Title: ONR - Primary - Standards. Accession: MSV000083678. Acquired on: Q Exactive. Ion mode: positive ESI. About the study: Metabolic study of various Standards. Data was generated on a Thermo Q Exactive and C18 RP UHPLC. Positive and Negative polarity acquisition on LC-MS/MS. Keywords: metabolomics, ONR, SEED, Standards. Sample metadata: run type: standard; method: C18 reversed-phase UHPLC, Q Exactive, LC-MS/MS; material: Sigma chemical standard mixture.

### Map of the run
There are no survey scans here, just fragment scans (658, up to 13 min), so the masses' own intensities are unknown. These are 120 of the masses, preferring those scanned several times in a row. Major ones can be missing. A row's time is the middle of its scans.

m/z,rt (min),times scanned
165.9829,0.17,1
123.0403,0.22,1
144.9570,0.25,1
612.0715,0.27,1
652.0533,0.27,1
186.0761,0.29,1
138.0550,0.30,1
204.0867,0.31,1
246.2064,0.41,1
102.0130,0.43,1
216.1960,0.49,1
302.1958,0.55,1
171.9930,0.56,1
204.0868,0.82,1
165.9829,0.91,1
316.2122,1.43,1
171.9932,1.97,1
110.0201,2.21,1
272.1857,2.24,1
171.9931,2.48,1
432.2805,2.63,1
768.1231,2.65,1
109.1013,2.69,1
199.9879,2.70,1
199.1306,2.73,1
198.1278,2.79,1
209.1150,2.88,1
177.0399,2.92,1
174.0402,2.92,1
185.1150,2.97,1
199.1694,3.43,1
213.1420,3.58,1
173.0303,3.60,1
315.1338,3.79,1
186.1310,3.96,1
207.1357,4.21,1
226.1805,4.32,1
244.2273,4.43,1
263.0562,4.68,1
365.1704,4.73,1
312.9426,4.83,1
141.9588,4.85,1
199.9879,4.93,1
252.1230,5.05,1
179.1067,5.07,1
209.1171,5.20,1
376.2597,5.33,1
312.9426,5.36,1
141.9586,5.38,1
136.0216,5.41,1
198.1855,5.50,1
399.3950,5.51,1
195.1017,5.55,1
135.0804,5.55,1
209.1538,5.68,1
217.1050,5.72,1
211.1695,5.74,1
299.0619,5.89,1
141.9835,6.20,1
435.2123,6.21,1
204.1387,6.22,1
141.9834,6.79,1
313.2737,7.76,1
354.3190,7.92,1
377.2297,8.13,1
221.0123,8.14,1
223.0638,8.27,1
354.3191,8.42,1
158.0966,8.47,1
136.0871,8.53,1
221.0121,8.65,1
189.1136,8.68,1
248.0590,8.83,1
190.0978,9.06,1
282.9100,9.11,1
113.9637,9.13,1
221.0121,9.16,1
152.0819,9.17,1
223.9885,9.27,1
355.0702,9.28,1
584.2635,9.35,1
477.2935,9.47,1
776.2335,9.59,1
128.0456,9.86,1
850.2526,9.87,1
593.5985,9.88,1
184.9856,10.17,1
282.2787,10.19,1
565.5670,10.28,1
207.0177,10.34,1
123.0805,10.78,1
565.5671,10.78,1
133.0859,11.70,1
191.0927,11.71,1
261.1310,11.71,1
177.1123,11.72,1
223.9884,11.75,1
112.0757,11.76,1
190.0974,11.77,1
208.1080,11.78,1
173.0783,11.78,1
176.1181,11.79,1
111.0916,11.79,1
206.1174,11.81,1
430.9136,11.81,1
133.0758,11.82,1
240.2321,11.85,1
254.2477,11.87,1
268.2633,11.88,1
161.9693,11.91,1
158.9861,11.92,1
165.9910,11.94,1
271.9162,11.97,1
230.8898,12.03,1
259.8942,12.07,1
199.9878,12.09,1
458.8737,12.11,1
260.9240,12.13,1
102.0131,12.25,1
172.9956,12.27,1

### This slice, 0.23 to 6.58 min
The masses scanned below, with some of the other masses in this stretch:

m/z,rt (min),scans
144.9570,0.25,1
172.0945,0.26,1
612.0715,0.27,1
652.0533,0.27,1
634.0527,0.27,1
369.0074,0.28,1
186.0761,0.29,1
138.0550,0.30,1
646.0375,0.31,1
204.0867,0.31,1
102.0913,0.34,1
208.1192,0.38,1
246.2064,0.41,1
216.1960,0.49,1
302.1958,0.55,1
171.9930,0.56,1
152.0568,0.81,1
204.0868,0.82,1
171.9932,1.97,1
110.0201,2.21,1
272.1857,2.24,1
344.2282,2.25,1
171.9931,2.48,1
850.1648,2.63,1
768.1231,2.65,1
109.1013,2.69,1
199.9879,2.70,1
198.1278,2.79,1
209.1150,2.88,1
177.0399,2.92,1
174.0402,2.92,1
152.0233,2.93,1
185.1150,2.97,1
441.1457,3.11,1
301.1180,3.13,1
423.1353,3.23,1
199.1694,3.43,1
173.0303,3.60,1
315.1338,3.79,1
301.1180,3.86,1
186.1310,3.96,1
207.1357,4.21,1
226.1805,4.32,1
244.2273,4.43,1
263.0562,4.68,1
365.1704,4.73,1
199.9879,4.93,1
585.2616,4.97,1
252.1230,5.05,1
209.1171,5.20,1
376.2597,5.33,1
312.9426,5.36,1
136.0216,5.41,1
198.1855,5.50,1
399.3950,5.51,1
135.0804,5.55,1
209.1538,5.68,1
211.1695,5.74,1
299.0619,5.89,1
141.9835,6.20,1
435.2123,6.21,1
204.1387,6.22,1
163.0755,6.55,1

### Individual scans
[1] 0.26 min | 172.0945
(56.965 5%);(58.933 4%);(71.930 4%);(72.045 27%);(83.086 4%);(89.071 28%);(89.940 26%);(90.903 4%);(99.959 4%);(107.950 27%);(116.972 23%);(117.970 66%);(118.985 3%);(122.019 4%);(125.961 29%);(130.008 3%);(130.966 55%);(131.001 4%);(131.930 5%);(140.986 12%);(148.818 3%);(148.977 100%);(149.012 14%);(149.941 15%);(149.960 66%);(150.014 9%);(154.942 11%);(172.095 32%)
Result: No confident formula. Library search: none.

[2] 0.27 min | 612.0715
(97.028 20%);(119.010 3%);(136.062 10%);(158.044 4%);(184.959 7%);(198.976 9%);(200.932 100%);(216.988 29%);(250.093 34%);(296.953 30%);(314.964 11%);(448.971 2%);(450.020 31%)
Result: Putatively Adp-glucose (C16H25N5O15P2, [M+Na]+): OP(=O)(OC1OC(CO)C(O)C(O)C1O)OP(=O)(O)OCC1OC(n2cnc3c(N)ncnc32)C(O)C1O No standard was run, so an isomer is possible.
Fragment ions:
  450.020: C10H15N5NaO10P2+
  448.971: C6H12N4NaO14P2+
  216.988: C5H7NaO6P+
  198.976: C5H5NaO5P+
  158.044: C5H5N5Na+
  136.062: C5H6N5+
  97.028: C5H5O2+

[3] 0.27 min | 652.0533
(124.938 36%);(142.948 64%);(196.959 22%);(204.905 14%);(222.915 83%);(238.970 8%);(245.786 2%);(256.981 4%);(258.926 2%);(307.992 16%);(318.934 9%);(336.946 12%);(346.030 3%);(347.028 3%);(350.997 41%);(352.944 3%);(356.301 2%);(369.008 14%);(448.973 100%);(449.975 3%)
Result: Likely inorganic or metal-containing ion.

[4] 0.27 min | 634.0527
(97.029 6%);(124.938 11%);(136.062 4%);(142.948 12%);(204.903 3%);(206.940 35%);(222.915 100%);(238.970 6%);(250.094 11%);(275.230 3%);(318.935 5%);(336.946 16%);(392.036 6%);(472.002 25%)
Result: Comes out with scan 2, and the two masses fit one molecule, C16H25N5O15P2, as [M+Na]+ there and [M+2Na-H]+ here. Going by this scan only: Likely inorganic or metal-containing ion.

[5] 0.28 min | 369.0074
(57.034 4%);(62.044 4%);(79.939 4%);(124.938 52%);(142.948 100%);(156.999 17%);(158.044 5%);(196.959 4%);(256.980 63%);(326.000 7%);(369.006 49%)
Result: Likely inorganic or metal-containing ion.

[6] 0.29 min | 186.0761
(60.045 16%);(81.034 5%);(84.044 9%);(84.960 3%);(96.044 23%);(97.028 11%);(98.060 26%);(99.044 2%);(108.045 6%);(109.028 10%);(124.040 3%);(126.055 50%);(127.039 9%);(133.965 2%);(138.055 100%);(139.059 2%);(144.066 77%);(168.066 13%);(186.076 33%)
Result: Composition C8H12NO4+; not identified further. Likely class: Organooxygen compounds.
Fragment ions:
  186.076: C8H12NO4+ (precursor)
  168.066: C8H10NO3+
  144.066: C6H10NO3+
  138.055: C7H8NO2+
  127.039: C6H7O3+
  126.055: C6H8NO2+
  109.028: C6H5O2+
  108.045: C6H6NO+
  98.060: C5H8NO+
  97.028: C5H5O2+
  96.044: C5H6NO+
  84.044: C4H6NO+
  81.034: C5H5O+
  60.045: C2H6NO+

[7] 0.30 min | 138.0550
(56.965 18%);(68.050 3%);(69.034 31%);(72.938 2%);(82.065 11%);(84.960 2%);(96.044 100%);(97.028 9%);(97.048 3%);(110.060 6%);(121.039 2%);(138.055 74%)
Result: Composition C7H8NO2+; not identified further. Possibly formed in the source.
Fragment ions:
  138.055: C7H8NO2+ (precursor)
  110.060: C6H8NO+
  97.028: C5H5O2+
  96.044: C5H6NO+
  82.065: C5H8N+
  69.034: C4H5O+

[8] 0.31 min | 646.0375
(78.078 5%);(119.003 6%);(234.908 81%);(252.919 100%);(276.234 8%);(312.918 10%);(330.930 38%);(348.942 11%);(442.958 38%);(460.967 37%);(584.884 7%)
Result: Likely inorganic or metal-containing ion.

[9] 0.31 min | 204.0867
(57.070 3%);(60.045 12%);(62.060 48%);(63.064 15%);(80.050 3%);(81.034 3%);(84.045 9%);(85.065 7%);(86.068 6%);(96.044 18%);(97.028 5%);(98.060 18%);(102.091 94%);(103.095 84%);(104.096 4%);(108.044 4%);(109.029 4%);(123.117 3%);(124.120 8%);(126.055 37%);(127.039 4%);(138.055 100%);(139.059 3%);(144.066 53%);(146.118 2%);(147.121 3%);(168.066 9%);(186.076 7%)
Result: Composition C8H14NO5+; not identified further.
Fragment ions:
  186.076: C8H12NO4+
  168.066: C8H10NO3+
  144.066: C6H10NO3+
  138.055: C7H8NO2+
  127.039: C6H7O3+
  126.055: C6H8NO2+
  102.091: C5H12NO+
  98.060: C5H8NO+
  97.028: C5H5O2+
  96.044: C5H6NO+
  85.065: C5H9O+
  84.045: C4H6NO+
  62.060: C2H8NO+
  60.045: C2H6NO+
Chance of each structure for C8H15NO6 [M+H-H2O]+:
  N-acetylglucosamine, CC(=O)NC1C(O)OC(CO)C(O)C1O 0.17
  N-Acetyl-D-Mannosamine, CC(=O)NC(C=O)C(O)C(O)C(O)CO 0.03
  other 0.80

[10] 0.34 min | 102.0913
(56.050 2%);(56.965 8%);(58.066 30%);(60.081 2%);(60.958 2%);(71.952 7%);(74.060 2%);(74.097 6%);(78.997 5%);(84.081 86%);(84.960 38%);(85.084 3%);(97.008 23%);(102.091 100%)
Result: Composition C5H12NO+; not identified further. Possibly formed in the source.
Fragment ions:
  102.091: C5H12NO+ (precursor)
  84.081: C5H10N+
  74.097: C4H12N+
  58.066: C3H8N+

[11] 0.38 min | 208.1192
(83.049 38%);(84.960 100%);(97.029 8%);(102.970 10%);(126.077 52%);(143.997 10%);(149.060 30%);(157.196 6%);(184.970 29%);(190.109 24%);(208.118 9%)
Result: Precursor loses H2O to 190.109. No confident formula. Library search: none.

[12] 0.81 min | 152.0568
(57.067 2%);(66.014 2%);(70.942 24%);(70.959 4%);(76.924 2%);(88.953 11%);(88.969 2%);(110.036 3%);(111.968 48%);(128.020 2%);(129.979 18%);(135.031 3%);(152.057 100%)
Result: Likely inorganic or metal-containing ion.

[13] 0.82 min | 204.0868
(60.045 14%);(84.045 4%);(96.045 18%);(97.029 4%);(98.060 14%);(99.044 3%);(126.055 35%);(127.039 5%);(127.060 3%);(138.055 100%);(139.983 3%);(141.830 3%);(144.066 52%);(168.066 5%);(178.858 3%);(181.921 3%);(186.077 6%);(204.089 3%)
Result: C8H15NO6, seen as [M+H-H2O]+. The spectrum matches N-acetylglucosamine, CC(O)=NC1C(O)OC(CO)C(O)C1O (MSI level 2). Could also be N-Acetyl-D-Mannosamine (CC(=O)NC(C=O)C(O)C(O)C(O)CO).
Fragment ions:
  204.089: C8H14NO5+ (precursor)
  186.077: C8H12NO4+
  168.066: C8H10NO3+
  144.066: C6H10NO3+
  138.055: C7H8NO2+
  127.039: C6H7O3+
  126.055: C6H8NO2+
  99.044: C5H7O2+
  98.060: C5H8NO+
  97.029: C5H5O2+
  96.045: C5H6NO+
  84.045: C4H6NO+
  60.045: C2H6NO+

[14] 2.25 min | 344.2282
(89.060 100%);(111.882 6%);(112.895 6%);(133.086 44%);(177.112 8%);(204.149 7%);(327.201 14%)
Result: [M+NH4]+ of C14H30O8: heptaethylene glycol, OCCOCCOCCOCCOCCOCCOCCO.
Fragment ions:
  327.201: C14H31O8+
  177.112: C8H17O4+ (piece *CCOCCOCCOCCO)
  133.086: C6H13O3+ (piece *CCOCCOCCO)
  89.060: C4H9O2+ (piece *CCOCCO)
Chance of each structure for C14H30O8 [M+NH4]+:
  heptaethylene glycol, OCCOCCOCCOCCOCCOCCOCCO 0.94
  other 0.06

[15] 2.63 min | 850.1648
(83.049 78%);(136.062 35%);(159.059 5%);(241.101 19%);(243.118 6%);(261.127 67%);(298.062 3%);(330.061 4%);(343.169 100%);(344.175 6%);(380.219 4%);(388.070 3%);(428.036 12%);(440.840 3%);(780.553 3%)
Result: Likely formula C26H42N7O17P3S ([M+H]+, ion C26H43N7O17P3S+).
Fragment ions:
  159.059: C6H11N2OS+
  136.062: C5H6N5+
  83.049: C5H7O+

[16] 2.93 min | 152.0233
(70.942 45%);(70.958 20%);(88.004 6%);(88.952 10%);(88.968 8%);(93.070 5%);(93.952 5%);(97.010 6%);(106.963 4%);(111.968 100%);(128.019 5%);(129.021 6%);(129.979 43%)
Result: Likely inorganic or metal-containing ion.

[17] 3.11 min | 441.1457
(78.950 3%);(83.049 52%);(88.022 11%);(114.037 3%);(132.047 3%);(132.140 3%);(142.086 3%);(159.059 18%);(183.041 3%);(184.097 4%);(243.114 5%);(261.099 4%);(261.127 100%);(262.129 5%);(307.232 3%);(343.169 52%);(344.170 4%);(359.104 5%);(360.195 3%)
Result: Precursor loses H3PO4 to 343.169. No confident formula. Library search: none.

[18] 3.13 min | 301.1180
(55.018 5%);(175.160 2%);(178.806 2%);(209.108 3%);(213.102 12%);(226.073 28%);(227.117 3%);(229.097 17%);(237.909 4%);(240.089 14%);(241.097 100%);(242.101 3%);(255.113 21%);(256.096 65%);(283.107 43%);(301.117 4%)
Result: Likely formula C16H16N2O4 ([M+H]+, ion C16H17N2O4+).
Fragment ions:
  301.117: C16H17N2O4+ (precursor)
  283.107: C16H15N2O3+
  256.096: C15H14NO3+
  255.113: C15H15N2O2+
  241.097: C14H13N2O2+
  240.089: C14H12N2O2+•
  229.097: C13H13N2O2+
  226.073: C13H10N2O2+•
  213.102: C13H13N2O+
  55.018: C3H3O+

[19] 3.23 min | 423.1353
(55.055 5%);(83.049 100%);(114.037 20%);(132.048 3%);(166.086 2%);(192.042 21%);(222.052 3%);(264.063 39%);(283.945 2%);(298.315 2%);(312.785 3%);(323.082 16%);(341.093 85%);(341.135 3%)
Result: Tentative formulas, best first: C21H24N2NaO4S+, score 0.12. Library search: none.

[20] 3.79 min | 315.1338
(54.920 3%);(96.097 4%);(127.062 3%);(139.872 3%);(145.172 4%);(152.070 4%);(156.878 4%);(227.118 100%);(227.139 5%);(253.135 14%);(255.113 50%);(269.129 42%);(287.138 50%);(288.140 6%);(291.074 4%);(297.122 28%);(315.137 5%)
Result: Likely formula C17H18N2O4 ([M+H]+, ion C17H19N2O4+).
Fragment ions:
  315.137: C17H19N2O4+ (precursor)
  287.138: C16H19N2O3+
  269.129: C16H17N2O2+
  255.113: C15H15N2O2+
  253.135: C16H17N2O+
  227.118: C14H15N2O+
  152.070: C8H10NO2+

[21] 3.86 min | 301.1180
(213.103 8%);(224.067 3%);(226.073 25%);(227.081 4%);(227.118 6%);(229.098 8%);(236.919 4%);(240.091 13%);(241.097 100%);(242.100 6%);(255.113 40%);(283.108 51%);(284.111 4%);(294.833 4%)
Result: Likely formula C16H16N2O4 ([M+H]+, ion C16H17N2O4+).
Fragment ions:
  283.108: C16H15N2O3+
  255.113: C15H15N2O2+
  241.097: C14H13N2O2+
  229.098: C13H13N2O2+
  227.118: C14H15N2O+
  226.073: C13H10N2O2+•
  213.103: C13H13N2O+

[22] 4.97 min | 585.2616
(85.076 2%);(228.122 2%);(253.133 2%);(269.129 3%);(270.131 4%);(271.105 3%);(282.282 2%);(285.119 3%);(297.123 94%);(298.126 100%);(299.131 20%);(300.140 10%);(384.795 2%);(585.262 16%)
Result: Tentative formulas, best first: C22H41N4O14+, score 0.11. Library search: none.

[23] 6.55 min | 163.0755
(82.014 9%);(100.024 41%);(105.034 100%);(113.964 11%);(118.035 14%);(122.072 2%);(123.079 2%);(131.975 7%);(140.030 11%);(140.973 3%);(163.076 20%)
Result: Composition C10H11O2+; not identified further.
Fragment ions:
  163.076: C10H11O2+ (precursor)
  105.034: C7H5O+

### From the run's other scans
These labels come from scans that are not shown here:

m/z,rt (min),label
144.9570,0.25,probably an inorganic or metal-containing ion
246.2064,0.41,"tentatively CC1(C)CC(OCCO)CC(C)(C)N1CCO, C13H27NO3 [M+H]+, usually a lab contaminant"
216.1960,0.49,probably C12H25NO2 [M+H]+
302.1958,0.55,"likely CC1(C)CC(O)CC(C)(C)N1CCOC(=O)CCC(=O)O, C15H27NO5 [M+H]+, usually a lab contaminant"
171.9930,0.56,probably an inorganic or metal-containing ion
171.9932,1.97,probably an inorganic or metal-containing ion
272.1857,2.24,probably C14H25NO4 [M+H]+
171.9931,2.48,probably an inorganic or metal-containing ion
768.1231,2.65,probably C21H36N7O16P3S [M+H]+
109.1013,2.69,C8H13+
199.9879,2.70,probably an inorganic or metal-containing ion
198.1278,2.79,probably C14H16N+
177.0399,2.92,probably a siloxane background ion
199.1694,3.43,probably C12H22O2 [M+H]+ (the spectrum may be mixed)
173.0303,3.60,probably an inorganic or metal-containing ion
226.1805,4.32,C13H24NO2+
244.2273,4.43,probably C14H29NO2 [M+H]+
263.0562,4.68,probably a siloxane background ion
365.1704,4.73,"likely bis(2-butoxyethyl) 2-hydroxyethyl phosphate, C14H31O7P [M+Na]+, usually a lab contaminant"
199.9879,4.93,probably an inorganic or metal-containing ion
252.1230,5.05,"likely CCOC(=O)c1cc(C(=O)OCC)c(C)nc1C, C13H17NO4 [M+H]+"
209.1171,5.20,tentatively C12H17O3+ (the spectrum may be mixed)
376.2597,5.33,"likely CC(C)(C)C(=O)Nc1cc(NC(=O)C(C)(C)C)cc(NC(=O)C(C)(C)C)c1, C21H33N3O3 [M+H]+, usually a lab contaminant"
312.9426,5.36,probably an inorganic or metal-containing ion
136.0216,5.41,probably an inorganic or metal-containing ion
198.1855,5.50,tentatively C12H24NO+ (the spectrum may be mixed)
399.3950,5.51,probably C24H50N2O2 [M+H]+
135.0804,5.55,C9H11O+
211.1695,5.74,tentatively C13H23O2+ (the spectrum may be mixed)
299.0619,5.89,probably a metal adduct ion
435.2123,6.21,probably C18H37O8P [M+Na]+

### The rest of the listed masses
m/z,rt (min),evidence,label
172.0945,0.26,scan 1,unassigned
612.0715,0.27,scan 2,"putatively Adp-glucose or an isomer, C16H25N5O15P2 [M+Na]+"
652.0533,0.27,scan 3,probably an inorganic or metal-containing ion
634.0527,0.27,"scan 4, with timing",probably [M+2Na-H]+ of the molecule that gives 612.0715 (putatively Adp-glucose or an isomer)
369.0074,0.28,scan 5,probably an inorganic or metal-containing ion
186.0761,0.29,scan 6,C8H12NO4+
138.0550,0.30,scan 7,C7H8NO2+
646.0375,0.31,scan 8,probably an inorganic or metal-containing ion
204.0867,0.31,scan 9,C8H14NO5+
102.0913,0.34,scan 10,C5H12NO+
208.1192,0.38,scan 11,unassigned
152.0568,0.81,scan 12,probably an inorganic or metal-containing ion
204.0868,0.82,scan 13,"putatively N-acetylglucosamine or an isomer, C8H15NO6 [M+H-H2O]+"
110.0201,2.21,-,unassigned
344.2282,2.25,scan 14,"heptaethylene glycol, C14H30O8 [M+NH4]+, usually a lab contaminant"
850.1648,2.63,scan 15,probably C26H42N7O17P3S [M+H]+
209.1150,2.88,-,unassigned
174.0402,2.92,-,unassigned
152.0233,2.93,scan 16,probably an inorganic or metal-containing ion
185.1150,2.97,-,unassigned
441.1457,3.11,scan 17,unassigned
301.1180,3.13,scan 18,probably C16H16N2O4 [M+H]+
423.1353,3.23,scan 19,unassigned
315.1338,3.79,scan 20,probably C17H18N2O4 [M+H]+
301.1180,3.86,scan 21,probably C16H16N2O4 [M+H]+
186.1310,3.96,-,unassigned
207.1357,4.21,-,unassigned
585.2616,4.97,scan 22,unassigned
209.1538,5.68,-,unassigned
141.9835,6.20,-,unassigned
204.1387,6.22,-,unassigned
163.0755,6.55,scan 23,C10H11O2+

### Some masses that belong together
- At 0.27 min, 2 masses probably come from one molecule, putatively Adp-glucose or an isomer (C16H25N5O15P2): 612.0715 [M+Na]+ and 634.0527 [M+2Na-H]+.